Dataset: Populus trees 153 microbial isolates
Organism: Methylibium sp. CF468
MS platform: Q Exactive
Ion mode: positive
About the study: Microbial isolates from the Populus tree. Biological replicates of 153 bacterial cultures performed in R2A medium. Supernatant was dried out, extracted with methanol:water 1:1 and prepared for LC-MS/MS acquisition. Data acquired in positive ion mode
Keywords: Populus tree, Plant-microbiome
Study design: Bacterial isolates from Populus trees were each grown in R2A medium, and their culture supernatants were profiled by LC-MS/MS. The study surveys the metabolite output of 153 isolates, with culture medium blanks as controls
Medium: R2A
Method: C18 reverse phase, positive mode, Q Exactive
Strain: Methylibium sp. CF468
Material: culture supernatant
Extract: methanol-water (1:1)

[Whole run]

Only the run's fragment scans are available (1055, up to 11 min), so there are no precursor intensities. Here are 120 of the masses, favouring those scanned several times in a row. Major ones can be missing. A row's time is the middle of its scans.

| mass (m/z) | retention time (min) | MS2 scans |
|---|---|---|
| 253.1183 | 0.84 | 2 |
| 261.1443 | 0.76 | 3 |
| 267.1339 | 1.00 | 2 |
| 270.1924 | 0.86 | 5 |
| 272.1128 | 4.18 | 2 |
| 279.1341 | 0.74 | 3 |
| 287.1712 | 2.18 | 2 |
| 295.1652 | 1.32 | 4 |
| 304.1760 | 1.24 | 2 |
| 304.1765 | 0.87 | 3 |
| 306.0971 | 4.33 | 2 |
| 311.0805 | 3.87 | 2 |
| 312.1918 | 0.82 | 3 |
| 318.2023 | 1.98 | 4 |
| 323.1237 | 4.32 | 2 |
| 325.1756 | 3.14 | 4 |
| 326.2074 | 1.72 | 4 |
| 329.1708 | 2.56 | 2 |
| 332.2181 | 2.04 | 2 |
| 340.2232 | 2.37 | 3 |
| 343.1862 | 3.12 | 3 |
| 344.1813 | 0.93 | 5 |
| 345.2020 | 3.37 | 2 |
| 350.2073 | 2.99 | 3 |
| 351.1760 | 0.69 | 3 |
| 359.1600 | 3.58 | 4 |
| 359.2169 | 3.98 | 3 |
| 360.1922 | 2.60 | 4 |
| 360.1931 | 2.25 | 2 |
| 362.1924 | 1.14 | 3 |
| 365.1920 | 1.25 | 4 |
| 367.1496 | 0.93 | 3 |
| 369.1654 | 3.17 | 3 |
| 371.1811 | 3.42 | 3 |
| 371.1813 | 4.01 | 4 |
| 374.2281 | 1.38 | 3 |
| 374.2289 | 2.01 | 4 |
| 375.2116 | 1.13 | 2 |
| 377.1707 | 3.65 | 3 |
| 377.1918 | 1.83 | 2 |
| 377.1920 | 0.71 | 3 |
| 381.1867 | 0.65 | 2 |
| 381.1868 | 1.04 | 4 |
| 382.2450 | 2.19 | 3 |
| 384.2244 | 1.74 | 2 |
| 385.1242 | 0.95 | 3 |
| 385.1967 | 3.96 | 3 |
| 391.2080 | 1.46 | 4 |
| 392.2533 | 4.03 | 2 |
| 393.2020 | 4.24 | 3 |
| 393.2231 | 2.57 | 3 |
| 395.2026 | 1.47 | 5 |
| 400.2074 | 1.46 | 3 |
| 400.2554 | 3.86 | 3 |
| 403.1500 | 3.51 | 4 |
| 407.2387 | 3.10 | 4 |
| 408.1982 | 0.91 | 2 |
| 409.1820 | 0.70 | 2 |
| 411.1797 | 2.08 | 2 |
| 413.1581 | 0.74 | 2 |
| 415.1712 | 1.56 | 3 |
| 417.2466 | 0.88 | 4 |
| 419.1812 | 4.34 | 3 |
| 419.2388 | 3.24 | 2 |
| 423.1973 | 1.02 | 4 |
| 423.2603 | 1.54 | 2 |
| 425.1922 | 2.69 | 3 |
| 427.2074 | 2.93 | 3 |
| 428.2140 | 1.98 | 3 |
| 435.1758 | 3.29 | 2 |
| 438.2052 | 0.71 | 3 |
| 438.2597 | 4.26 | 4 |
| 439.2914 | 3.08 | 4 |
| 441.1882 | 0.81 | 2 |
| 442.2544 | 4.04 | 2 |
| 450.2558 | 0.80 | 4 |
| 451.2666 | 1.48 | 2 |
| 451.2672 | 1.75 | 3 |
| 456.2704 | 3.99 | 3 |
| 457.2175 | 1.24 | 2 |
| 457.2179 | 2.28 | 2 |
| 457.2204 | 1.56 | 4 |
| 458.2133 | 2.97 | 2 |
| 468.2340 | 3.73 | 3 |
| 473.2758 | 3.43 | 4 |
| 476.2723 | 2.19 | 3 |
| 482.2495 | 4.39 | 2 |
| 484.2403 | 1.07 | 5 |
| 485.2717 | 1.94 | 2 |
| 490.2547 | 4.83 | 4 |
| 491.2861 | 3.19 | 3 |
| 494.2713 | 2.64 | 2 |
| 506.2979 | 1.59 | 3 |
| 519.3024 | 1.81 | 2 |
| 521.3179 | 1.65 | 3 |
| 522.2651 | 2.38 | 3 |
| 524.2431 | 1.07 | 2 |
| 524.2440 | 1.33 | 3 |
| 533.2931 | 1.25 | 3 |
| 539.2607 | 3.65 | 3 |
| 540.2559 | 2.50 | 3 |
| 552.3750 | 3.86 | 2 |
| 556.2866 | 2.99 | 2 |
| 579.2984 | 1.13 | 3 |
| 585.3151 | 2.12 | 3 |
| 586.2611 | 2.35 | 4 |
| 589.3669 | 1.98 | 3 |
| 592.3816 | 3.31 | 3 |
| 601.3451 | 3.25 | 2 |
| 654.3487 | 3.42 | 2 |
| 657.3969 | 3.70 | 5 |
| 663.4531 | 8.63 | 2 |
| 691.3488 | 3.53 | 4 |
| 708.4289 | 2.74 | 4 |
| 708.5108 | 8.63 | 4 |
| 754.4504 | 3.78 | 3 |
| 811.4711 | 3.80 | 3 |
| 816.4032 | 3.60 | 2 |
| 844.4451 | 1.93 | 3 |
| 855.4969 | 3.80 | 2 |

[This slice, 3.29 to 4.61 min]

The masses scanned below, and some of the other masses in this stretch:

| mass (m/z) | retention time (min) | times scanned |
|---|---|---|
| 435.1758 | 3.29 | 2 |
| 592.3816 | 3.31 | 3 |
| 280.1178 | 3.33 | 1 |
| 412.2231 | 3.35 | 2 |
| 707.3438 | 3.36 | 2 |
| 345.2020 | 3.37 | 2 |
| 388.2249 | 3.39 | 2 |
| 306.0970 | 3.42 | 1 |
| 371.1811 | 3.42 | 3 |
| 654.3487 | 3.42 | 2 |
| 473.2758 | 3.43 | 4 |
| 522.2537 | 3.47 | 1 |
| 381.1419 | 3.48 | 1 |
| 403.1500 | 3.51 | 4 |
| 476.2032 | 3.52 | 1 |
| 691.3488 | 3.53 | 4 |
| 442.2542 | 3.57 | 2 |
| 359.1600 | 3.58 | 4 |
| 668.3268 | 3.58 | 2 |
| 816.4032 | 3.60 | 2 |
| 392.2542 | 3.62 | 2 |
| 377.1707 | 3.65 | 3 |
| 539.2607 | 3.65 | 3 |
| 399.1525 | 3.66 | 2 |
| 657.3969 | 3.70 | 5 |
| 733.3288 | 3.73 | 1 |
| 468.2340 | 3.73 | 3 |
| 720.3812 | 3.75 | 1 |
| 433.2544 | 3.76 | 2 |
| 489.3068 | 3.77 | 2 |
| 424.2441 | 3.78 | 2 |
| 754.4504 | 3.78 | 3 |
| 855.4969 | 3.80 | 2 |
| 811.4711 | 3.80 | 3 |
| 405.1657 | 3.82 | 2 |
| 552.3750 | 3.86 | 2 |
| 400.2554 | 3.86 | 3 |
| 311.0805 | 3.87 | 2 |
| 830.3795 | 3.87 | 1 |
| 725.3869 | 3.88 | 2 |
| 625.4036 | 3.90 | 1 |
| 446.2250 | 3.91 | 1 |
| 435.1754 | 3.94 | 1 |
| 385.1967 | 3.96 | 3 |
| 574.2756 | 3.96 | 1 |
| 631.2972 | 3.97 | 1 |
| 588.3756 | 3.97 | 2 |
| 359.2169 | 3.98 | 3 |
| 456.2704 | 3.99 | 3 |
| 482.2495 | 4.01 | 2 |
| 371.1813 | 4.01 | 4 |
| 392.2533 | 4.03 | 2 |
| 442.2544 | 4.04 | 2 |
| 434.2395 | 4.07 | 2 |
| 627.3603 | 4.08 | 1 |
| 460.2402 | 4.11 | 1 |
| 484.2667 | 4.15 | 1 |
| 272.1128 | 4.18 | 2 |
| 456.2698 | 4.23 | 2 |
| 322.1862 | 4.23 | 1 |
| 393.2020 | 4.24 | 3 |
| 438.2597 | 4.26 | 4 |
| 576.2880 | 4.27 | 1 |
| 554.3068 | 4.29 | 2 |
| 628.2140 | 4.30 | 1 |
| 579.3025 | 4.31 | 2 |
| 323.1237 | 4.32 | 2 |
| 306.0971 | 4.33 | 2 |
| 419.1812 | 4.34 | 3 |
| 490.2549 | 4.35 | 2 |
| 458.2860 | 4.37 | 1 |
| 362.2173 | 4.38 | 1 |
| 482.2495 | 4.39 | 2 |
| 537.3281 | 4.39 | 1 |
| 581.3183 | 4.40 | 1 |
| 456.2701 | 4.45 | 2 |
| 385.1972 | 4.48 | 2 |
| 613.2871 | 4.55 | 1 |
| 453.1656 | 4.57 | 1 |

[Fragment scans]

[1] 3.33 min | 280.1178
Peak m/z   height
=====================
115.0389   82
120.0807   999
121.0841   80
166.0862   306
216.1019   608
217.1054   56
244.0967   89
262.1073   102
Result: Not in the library, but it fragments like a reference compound (CCC(=O)NC(Cc1ccccc1)C(=O)O) offset by +58.0055 = +C2H2O2. Ion C14H18NO5+, neutral C14H17NO5. The formula is firmer than the structure.
Peak formulas, by exact mass: 166.0862 = C9H12NO2+; 115.0389 = C5H7O3+

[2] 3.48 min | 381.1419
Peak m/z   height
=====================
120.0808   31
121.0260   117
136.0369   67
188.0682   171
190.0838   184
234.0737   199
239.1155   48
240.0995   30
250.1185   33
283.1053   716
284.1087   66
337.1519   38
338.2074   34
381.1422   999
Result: Likely formula C19H22N2O5 ([M+Na]+, ion C19H22N2NaO5+). Estimated probability 0.90. Likely class: Carboxylic acids and derivatives.
Peak formulas, by exact mass: 381.1422 = C19H22N2NaO5+ (precursor); 337.1519 = C18H22N2NaO3+; 283.1053 = C14H16N2NaO3+; 240.0995 = C13H15NNaO2+; 239.1155 = C13H16N2NaO+; 234.0737 = C10H13NNaO4+; 190.0838 = C9H13NNaO2+; 188.0682 = C9H11NNaO2+; 136.0369 = C5H7NNaO2+; 121.0260 = C5H6NaO2+

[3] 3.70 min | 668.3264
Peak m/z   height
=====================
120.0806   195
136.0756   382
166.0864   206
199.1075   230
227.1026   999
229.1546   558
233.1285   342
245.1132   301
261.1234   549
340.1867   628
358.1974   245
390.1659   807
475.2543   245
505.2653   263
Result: By mass alone: 136.0756 C8H10NO+. Formula: undetermined. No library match.

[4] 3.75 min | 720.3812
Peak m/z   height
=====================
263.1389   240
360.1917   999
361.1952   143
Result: Tentative composition C35H54N5O11+. Estimated probability 0.53.
Peak formulas, by exact mass: 360.1917 = C19H26N3O4+; 263.1389 = C14H19N2O3+

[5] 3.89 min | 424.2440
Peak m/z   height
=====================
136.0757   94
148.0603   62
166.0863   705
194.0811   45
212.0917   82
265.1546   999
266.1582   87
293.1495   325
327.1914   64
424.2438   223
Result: Likely formula C21H33N3O6 ([M+H]+, ion C21H34N3O6+). Estimated probability 0.79.
Peak formulas, by exact mass: 424.2438 = C21H34N3O6+ (precursor); 327.1914 = C16H27N2O5+; 293.1495 = C15H21N2O4+; 265.1546 = C14H21N2O3+; 212.0917 = C10H14NO4+; 194.0811 = C10H12NO3+; 166.0863 = C9H12NO2+; 148.0603 = C5H10NO4+; 136.0757 = C8H10NO+

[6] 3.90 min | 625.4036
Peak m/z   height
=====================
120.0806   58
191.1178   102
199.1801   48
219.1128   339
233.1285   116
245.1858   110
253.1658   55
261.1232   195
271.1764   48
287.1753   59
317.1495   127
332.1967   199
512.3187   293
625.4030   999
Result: Formula: undetermined. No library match.

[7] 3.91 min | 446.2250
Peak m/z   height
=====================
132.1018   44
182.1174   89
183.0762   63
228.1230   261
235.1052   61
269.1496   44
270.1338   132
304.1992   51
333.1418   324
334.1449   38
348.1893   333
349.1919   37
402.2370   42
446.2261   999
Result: Tentative composition C21H33N3NaO6+. Another ion of the same compound would help confirm this. Estimated probability 0.86.
Peak formulas, by exact mass: 446.2261 = C21H33N3NaO6+ (precursor); 402.2370 = C20H33N3NaO4+; 348.1893 = C16H27N3NaO4+; 333.1418 = C15H22N2NaO5+; 304.1992 = C15H27N3NaO2+; 270.1338 = C13H20NO5+; 269.1496 = C13H21N2O4+; 235.1052 = C10H16N2NaO3+; 228.1230 = C11H18NO4+; 183.0762 = C8H11N2O3+; 182.1174 = C10H16NO2+; 132.1018 = C6H14NO2+

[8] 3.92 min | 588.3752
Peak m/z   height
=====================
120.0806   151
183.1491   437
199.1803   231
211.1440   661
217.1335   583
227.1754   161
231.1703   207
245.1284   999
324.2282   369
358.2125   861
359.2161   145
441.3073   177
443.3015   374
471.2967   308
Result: Likely formula C31H49N5O6 ([M+H]+, ion C31H50N5O6+). Estimated probability 1.00. Likely class: Polypeptides.
Peak formulas, by exact mass: 471.2967 = C26H39N4O4+; 443.3015 = C25H39N4O3+; 441.3073 = C22H41N4O5+; 358.2125 = C20H28N3O3+; 324.2282 = C17H30N3O3+; 245.1284 = C14H17N2O2+; 231.1703 = C11H23N2O3+; 227.1754 = C12H23N2O2+; 217.1335 = C13H17N2O+; 211.1440 = C11H19N2O2+; 199.1803 = C11H23N2O+; 183.1491 = C10H19N2O+
Ranked candidates for C31H49N5O6 [M+H]+: CCC(C)C(NC(=O)C(NC(=O)C1CCCN1C(=O)C(N)Cc1ccccc1)C(C)CC)C(=O)NC(C(=O)O)C(C)C: 15%; CCC(C)C(NC(=O)C1CCCN1C(=O)C(N)Cc1ccccc1)C(=O)NC(CC(C)C)C(=O)NC(C(=O)O)C(C)C: 4%; something else: 81%

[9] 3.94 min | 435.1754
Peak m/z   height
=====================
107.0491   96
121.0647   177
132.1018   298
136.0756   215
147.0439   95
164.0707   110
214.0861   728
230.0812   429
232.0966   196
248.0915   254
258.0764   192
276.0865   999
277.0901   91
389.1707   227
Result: Likely formula C21H26N2O8 ([M+H]+, ion C21H27N2O8+). Estimated probability 0.87. Likely class: Carboxylic acids and derivatives.
Peak formulas, by exact mass: 389.1707 = C20H25N2O6+; 276.0865 = C14H14NO5+; 258.0764 = C14H12NO4+; 248.0915 = C13H14NO4+; 232.0966 = C13H14NO3+; 230.0812 = C13H12NO3+; 214.0861 = C13H12NO2+; 164.0707 = C9H10NO2+; 147.0439 = C9H7O2+; 136.0756 = C8H10NO+; 132.1018 = C6H14NO2+; 121.0647 = C8H9O+; 107.0491 = C7H7O+

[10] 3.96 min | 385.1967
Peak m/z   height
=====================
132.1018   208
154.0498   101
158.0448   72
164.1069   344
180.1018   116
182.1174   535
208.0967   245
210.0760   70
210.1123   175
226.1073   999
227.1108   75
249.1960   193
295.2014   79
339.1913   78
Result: Likely formula C18H28N2O7 ([M+H]+, ion C18H29N2O7+). Estimated probability 0.93. Likely class: Carboxylic acids and derivatives.
Peak formulas, by exact mass: 339.1913 = C17H27N2O5+; 295.2014 = C16H27N2O3+; 249.1960 = C15H25N2O+; 226.1073 = C11H16NO4+; 210.1123 = C11H16NO3+; 210.0760 = C10H12NO4+; 208.0967 = C11H14NO3+; 182.1174 = C10H16NO2+; 180.1018 = C10H14NO2+; 164.1069 = C10H14NO+; 158.0448 = C6H8NO4+; 154.0498 = C7H8NO3+; 132.1018 = C6H14NO2+

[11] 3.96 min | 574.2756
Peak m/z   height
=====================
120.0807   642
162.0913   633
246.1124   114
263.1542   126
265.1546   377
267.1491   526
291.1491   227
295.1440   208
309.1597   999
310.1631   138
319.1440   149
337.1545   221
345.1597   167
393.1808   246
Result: Likely formula C29H39N3O9 ([M+H]+, ion C29H40N3O9+). Estimated probability 0.88.
Peak formulas, by exact mass: 393.1808 = C23H25N2O4+; 337.1545 = C20H21N2O3+; 319.1440 = C20H19N2O2+; 309.1597 = C19H21N2O2+; 295.1440 = C18H19N2O2+; 291.1491 = C19H19N2O+; 267.1491 = C17H19N2O+; 265.1546 = C14H21N2O3+; 263.1542 = C18H19N2+; 246.1124 = C14H16NO3+; 162.0913 = C10H12NO+

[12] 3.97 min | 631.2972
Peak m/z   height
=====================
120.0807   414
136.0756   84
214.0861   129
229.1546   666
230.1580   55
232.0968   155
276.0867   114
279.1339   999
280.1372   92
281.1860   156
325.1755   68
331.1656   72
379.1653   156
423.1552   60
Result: Likely formula C31H42N4O10 ([M+H]+, ion C31H43N4O10+). This scan alone may not settle the call. Estimated probability 0.72.
Peak formulas, by exact mass: 423.1552 = C23H23N2O6+; 379.1653 = C22H23N2O4+; 331.1656 = C18H23N2O4+; 325.1755 = C16H25N2O5+; 281.1860 = C15H25N2O3+; 279.1339 = C14H19N2O4+; 276.0867 = C14H14NO5+; 232.0968 = C13H14NO3+; 229.1546 = C11H21N2O3+; 214.0861 = C13H12NO2+; 136.0756 = C8H10NO+

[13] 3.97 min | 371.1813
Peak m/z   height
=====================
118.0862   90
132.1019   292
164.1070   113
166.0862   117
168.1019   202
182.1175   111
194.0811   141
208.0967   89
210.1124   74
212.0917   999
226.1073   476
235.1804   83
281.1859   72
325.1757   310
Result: Likely formula C17H26N2O7 ([M+H]+, ion C17H27N2O7+). Estimated probability 0.97. Likely class: Carboxylic acids and derivatives.
Peak formulas, by exact mass: 325.1757 = C16H25N2O5+; 281.1859 = C15H25N2O3+; 235.1804 = C14H23N2O+; 226.1073 = C11H16NO4+; 212.0917 = C10H14NO4+; 210.1124 = C11H16NO3+; 208.0967 = C11H14NO3+; 194.0811 = C10H12NO3+; 182.1175 = C10H16NO2+; 168.1019 = C9H14NO2+; 166.0862 = C9H12NO2+; 164.1070 = C10H14NO+; 132.1019 = C6H14NO2+; 118.0862 = C5H12NO2+

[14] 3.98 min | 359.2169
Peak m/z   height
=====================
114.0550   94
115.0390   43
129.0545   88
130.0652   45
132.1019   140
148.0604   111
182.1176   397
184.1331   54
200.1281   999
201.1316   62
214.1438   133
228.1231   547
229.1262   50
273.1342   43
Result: Likely formula C17H30N2O6 ([M+H]+, ion C17H31N2O6+). Estimated probability 0.93. Likely class: Carboxylic acids and derivatives.
Peak formulas, by exact mass: 273.1342 = C13H21O6+; 228.1231 = C11H18NO4+; 214.1438 = C11H20NO3+; 200.1281 = C10H18NO3+; 184.1331 = C10H18NO2+; 182.1176 = C10H16NO2+; 148.0604 = C5H10NO4+; 132.1019 = C6H14NO2+; 130.0652 = C9H8N+; 129.0545 = C6H9O3+; 115.0390 = C5H7O3+; 114.0550 = C5H8NO2+

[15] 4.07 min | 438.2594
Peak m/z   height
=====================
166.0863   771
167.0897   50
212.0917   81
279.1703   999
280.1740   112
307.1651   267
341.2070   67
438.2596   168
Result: Likely formula C22H35N3O6 ([M+H]+, ion C22H36N3O6+). Estimated probability 0.78.
Peak formulas, by exact mass: 438.2596 = C22H36N3O6+ (precursor); 341.2070 = C17H29N2O5+; 307.1651 = C16H23N2O4+; 279.1703 = C15H23N2O3+; 212.0917 = C10H14NO4+; 166.0863 = C9H12NO2+

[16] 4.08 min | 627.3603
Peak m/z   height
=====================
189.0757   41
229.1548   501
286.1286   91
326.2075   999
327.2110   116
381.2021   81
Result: Ranked ion formulas (unconfirmed): C30H51N4O10+, score 0.12. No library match.

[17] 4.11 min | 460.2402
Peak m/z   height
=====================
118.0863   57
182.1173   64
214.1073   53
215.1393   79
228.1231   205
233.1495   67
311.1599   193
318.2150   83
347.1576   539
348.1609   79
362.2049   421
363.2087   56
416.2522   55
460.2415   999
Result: By mass alone: 118.0863 C5H12NO2+. Formula: undetermined. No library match.

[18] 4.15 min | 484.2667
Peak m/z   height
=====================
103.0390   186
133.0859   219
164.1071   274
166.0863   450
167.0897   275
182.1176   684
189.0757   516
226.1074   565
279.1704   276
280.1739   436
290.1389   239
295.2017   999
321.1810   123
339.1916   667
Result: Tentative composition C23H38N3O8+. Another ion of the same compound would help confirm this. Estimated probability 0.66.
Peak formulas, by exact mass: 339.1916 = C17H27N2O5+; 321.1810 = C17H25N2O4+; 295.2017 = C16H27N2O3+; 290.1389 = C16H20NO4+; 279.1704 = C15H23N2O3+; 226.1074 = C11H16NO4+; 189.0757 = C8H13O5+; 182.1176 = C10H16NO2+; 166.0863 = C9H12NO2+; 164.1071 = C10H14NO+; 133.0859 = C6H13O3+; 103.0390 = C4H7O3+

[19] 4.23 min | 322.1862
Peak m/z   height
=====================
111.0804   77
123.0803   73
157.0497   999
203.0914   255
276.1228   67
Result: Likely formula C14H24O7 ([M+NH4]+, ion C14H28NO7+). Estimated probability 0.88.
Peak formulas, by exact mass: 203.0914 = C9H15O5+; 157.0497 = C7H9O4+; 123.0803 = C8H11O+; 111.0804 = C7H11O+

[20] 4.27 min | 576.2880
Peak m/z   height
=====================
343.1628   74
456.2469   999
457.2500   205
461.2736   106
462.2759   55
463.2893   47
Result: Likely formula C27H43N3O9 ([M+Na]+, ion C27H43N3NaO9+). Another ion of the same compound would help confirm this. Estimated probability 0.87.
Peak formulas, by exact mass: 456.2469 = C23H35N3NaO5+; 343.1628 = C17H24N2NaO4+

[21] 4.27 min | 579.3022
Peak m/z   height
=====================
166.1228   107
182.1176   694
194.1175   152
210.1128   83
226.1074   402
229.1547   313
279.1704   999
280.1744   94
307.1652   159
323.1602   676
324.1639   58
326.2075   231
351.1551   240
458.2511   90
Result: Likely formula C28H42N4O9 ([M+H]+, ion C28H43N4O9+). Estimated probability 0.91.
Peak formulas, by exact mass: 458.2511 = C21H36N3O8+; 351.1551 = C17H23N2O6+; 326.2075 = C16H28N3O4+; 323.1602 = C16H23N2O5+; 307.1652 = C16H23N2O4+; 279.1704 = C15H23N2O3+; 229.1547 = C11H21N2O3+; 226.1074 = C11H16NO4+; 210.1128 = C11H16NO3+; 194.1175 = C11H16NO2+; 182.1176 = C10H16NO2+; 166.1228 = C10H16NO+

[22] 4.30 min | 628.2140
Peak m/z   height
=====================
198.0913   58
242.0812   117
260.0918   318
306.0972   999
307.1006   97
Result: Tentative composition C30H34N3O12+. Another ion of the same compound would help confirm this. Estimated probability 0.84.
Peak formulas, by exact mass: 306.0972 = C15H16NO6+; 260.0918 = C14H14NO4+; 242.0812 = C14H12NO3+; 198.0913 = C13H12NO+

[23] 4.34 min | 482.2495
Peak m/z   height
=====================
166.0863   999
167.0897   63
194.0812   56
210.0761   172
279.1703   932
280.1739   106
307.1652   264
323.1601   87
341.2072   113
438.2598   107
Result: Tentative composition C23H36N3O8+. Another ion of the same compound would help confirm this. Estimated probability 0.54.
Peak formulas, by exact mass: 438.2598 = C22H36N3O6+; 341.2072 = C17H29N2O5+; 323.1601 = C16H23N2O5+; 307.1652 = C16H23N2O4+; 279.1703 = C15H23N2O3+; 210.0761 = C10H12NO4+; 194.0812 = C10H12NO3+; 166.0863 = C9H12NO2+

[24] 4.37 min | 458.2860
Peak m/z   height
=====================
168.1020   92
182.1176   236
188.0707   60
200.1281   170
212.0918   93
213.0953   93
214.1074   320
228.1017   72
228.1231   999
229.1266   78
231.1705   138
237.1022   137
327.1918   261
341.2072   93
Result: Likely formula C22H39N3O7 ([M+H]+, ion C22H40N3O7+). Estimated probability 0.86. Likely class: Carboxylic acids and derivatives.
Peak formulas, by exact mass: 341.2072 = C17H29N2O5+; 327.1918 = C16H27N2O5+; 237.1022 = C15H13N2O+; 231.1705 = C11H23N2O3+; 228.1231 = C11H18NO4+; 228.1017 = C14H14NO2+; 214.1074 = C10H16NO4+; 212.0918 = C10H14NO4+; 200.1281 = C10H18NO3+; 188.0707 = C11H10NO2+; 182.1176 = C10H16NO2+; 168.1020 = C9H14NO2+

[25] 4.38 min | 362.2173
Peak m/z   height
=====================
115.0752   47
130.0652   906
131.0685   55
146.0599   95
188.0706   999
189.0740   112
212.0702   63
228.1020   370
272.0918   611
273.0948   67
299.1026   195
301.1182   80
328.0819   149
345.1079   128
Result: Likely formula C17H31NO7 ([M+H]+, ion C17H32NO7+). Estimated probability 0.89.
Peak formulas, by exact mass: 188.0706 = C11H10NO2+; 146.0599 = C9H8NO+; 130.0652 = C9H8N+; 115.0752 = C6H11O2+

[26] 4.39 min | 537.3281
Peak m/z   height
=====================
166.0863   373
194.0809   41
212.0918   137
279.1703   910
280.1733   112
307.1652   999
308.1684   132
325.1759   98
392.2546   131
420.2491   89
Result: Ranked ion formulas (unconfirmed): C27H45N4O7+, score 0.35. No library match.

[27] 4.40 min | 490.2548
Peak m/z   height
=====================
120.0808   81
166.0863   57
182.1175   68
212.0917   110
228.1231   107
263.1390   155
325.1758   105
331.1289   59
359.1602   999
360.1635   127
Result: Likely formula C25H35N3O7 ([M+H]+, ion C25H36N3O7+). Estimated probability 0.89.
Peak formulas, by exact mass: 359.1602 = C19H23N2O5+; 331.1289 = C17H19N2O5+; 325.1758 = C16H25N2O5+; 263.1390 = C14H19N2O3+; 228.1231 = C11H18NO4+; 212.0917 = C10H14NO4+; 182.1175 = C10H16NO2+; 166.0863 = C9H12NO2+

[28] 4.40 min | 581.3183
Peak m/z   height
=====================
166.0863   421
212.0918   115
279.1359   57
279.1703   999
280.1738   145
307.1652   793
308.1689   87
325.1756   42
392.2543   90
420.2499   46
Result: Tentative composition C26H46N4NaO9+. Another ion of the same compound would help confirm this. Estimated probability 0.56.
Peak formulas, by exact mass: 392.2543 = C21H34N3O4+; 325.1756 = C16H25N2O5+; 307.1652 = C16H23N2O4+; 279.1703 = C15H23N2O3+; 212.0918 = C10H14NO4+; 166.0863 = C9H12NO2+

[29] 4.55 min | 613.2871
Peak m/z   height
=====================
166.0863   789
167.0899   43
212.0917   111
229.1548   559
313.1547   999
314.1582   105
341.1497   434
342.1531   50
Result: Tentative composition C31H41N4O9+. Another ion of the same compound would help confirm this. Estimated probability 0.75.
Peak formulas, by exact mass: 341.1497 = C19H21N2O4+; 313.1547 = C18H21N2O3+; 229.1548 = C11H21N2O3+; 212.0917 = C10H14NO4+; 166.0863 = C9H12NO2+

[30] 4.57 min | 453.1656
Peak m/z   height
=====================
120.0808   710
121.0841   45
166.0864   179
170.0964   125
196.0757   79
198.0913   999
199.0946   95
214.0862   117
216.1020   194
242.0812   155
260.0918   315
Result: Likely formula C24H24N2O7 ([M+H]+, ion C24H25N2O7+). Estimated probability 0.95. Likely class: Carboxylic acids and derivatives.
Peak formulas, by exact mass: 260.0918 = C14H14NO4+; 242.0812 = C14H12NO3+; 216.1020 = C13H14NO2+; 214.0862 = C13H12NO2+; 198.0913 = C13H12NO+; 196.0757 = C13H10NO+; 170.0964 = C12H12N+; 166.0864 = C9H12NO2+

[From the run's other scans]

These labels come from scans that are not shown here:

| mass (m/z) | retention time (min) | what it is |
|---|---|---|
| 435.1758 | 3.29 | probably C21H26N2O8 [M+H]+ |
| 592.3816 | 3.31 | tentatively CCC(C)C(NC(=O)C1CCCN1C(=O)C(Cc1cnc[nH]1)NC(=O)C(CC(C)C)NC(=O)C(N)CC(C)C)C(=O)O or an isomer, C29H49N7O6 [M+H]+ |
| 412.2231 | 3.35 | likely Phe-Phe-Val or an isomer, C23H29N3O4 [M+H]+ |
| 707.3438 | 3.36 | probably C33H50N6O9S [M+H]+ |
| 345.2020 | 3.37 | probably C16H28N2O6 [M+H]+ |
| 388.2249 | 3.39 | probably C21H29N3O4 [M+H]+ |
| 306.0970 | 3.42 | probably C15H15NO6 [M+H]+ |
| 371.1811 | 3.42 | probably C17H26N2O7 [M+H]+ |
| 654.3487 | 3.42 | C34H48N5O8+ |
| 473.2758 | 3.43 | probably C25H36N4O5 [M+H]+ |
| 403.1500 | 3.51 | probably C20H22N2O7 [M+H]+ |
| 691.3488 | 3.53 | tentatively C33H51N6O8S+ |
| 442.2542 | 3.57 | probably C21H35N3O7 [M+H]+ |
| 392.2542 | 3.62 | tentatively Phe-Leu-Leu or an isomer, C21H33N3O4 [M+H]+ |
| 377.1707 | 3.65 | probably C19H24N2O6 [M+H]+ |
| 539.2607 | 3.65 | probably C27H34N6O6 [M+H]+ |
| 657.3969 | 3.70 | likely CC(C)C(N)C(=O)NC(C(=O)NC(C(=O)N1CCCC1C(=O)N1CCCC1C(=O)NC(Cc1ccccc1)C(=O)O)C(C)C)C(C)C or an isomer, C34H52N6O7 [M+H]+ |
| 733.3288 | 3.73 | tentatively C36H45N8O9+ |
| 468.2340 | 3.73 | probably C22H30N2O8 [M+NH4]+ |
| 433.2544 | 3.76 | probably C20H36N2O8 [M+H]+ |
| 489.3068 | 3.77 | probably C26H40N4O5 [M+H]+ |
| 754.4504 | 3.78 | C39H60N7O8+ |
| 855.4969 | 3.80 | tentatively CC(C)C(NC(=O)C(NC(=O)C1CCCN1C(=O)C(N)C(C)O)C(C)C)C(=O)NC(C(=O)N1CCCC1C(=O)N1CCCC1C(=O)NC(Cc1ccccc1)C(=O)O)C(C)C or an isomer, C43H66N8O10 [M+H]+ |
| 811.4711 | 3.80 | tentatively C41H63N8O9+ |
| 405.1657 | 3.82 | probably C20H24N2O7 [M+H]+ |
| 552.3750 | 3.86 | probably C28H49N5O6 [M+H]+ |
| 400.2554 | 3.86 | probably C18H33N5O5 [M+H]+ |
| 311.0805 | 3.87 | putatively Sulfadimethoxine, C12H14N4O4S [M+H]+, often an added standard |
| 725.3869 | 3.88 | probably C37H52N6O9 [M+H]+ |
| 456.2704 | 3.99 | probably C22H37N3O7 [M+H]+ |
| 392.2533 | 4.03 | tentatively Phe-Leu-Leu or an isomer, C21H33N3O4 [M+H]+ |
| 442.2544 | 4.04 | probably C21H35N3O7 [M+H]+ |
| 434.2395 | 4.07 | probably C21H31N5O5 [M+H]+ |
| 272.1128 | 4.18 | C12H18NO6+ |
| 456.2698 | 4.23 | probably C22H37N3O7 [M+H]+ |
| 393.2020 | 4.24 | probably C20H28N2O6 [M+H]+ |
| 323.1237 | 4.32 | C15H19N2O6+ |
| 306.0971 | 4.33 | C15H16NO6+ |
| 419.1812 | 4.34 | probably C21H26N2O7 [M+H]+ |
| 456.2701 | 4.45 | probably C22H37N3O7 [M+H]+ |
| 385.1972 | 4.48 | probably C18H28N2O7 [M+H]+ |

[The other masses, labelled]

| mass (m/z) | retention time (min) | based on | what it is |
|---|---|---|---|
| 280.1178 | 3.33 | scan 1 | C14H18NO5+ |
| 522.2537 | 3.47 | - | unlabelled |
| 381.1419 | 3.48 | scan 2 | probably C19H22N2O5 [M+Na]+ |
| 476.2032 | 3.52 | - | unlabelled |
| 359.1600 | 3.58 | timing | probably [M+H-H2O]+ of the molecule that gives 377.1707 (C19H24N2O6) |
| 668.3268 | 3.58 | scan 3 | unlabelled |
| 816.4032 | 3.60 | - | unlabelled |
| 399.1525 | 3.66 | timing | probably [M+Na]+ of the molecule that gives 377.1707 (C19H24N2O6) |
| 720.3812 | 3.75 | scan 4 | tentatively C35H54N5O11+ |
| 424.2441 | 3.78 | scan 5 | probably C21H33N3O6 [M+H]+ |
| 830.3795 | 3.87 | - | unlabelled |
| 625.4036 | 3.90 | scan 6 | unlabelled |
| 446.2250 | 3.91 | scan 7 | tentatively C21H33N3NaO6+ |
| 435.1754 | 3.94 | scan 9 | probably C21H26N2O8 [M+H]+ |
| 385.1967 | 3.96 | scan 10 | probably C18H28N2O7 [M+H]+ |
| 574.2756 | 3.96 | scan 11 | probably C29H39N3O9 [M+H]+ |
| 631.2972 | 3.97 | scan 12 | probably C31H42N4O10 [M+H]+ |
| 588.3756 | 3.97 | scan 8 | probably C31H49N5O6 [M+H]+ |
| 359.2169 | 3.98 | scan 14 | probably C17H30N2O6 [M+H]+ |
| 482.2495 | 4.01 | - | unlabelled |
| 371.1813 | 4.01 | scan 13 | probably C17H26N2O7 [M+H]+ |
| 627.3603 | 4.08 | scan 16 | unlabelled |
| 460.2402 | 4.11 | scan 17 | unlabelled |
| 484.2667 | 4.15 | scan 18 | tentatively C23H38N3O8+ |
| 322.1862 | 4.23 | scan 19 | probably C14H24O7 [M+NH4]+ |
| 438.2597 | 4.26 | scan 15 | probably C22H35N3O6 [M+H]+ |
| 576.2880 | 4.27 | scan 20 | probably C27H43N3O9 [M+Na]+ |
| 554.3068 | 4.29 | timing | probably [M+H]+ of the molecule that gives 576.2880 (C27H43N3O9) |
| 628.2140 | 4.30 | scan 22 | tentatively C30H34N3O12+ |
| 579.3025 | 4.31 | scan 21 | probably C28H42N4O9 [M+H]+ |
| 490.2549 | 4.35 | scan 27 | probably C25H35N3O7 [M+H]+ |
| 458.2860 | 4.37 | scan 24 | probably C22H39N3O7 [M+H]+ |
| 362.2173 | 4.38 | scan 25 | probably C17H31NO7 [M+H]+ |
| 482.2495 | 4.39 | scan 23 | tentatively C23H36N3O8+ |
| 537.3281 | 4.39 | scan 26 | unlabelled |
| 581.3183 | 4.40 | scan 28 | tentatively C26H46N4NaO9+ |
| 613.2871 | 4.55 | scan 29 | tentatively C31H41N4O9+ |
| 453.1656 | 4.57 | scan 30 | probably C24H24N2O7 [M+H]+ |

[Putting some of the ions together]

- At 3.65 min, 3 masses probably come from one molecule, C19H24N2O6: 377.1707 [M+H]+, 399.1525 [M+Na]+ and 359.1600 [M+H-H2O]+.
- At 4.27 min, 2 masses probably come from one molecule, C27H43N3O9: 576.2880 [M+Na]+ and 554.3068 [M+H]+.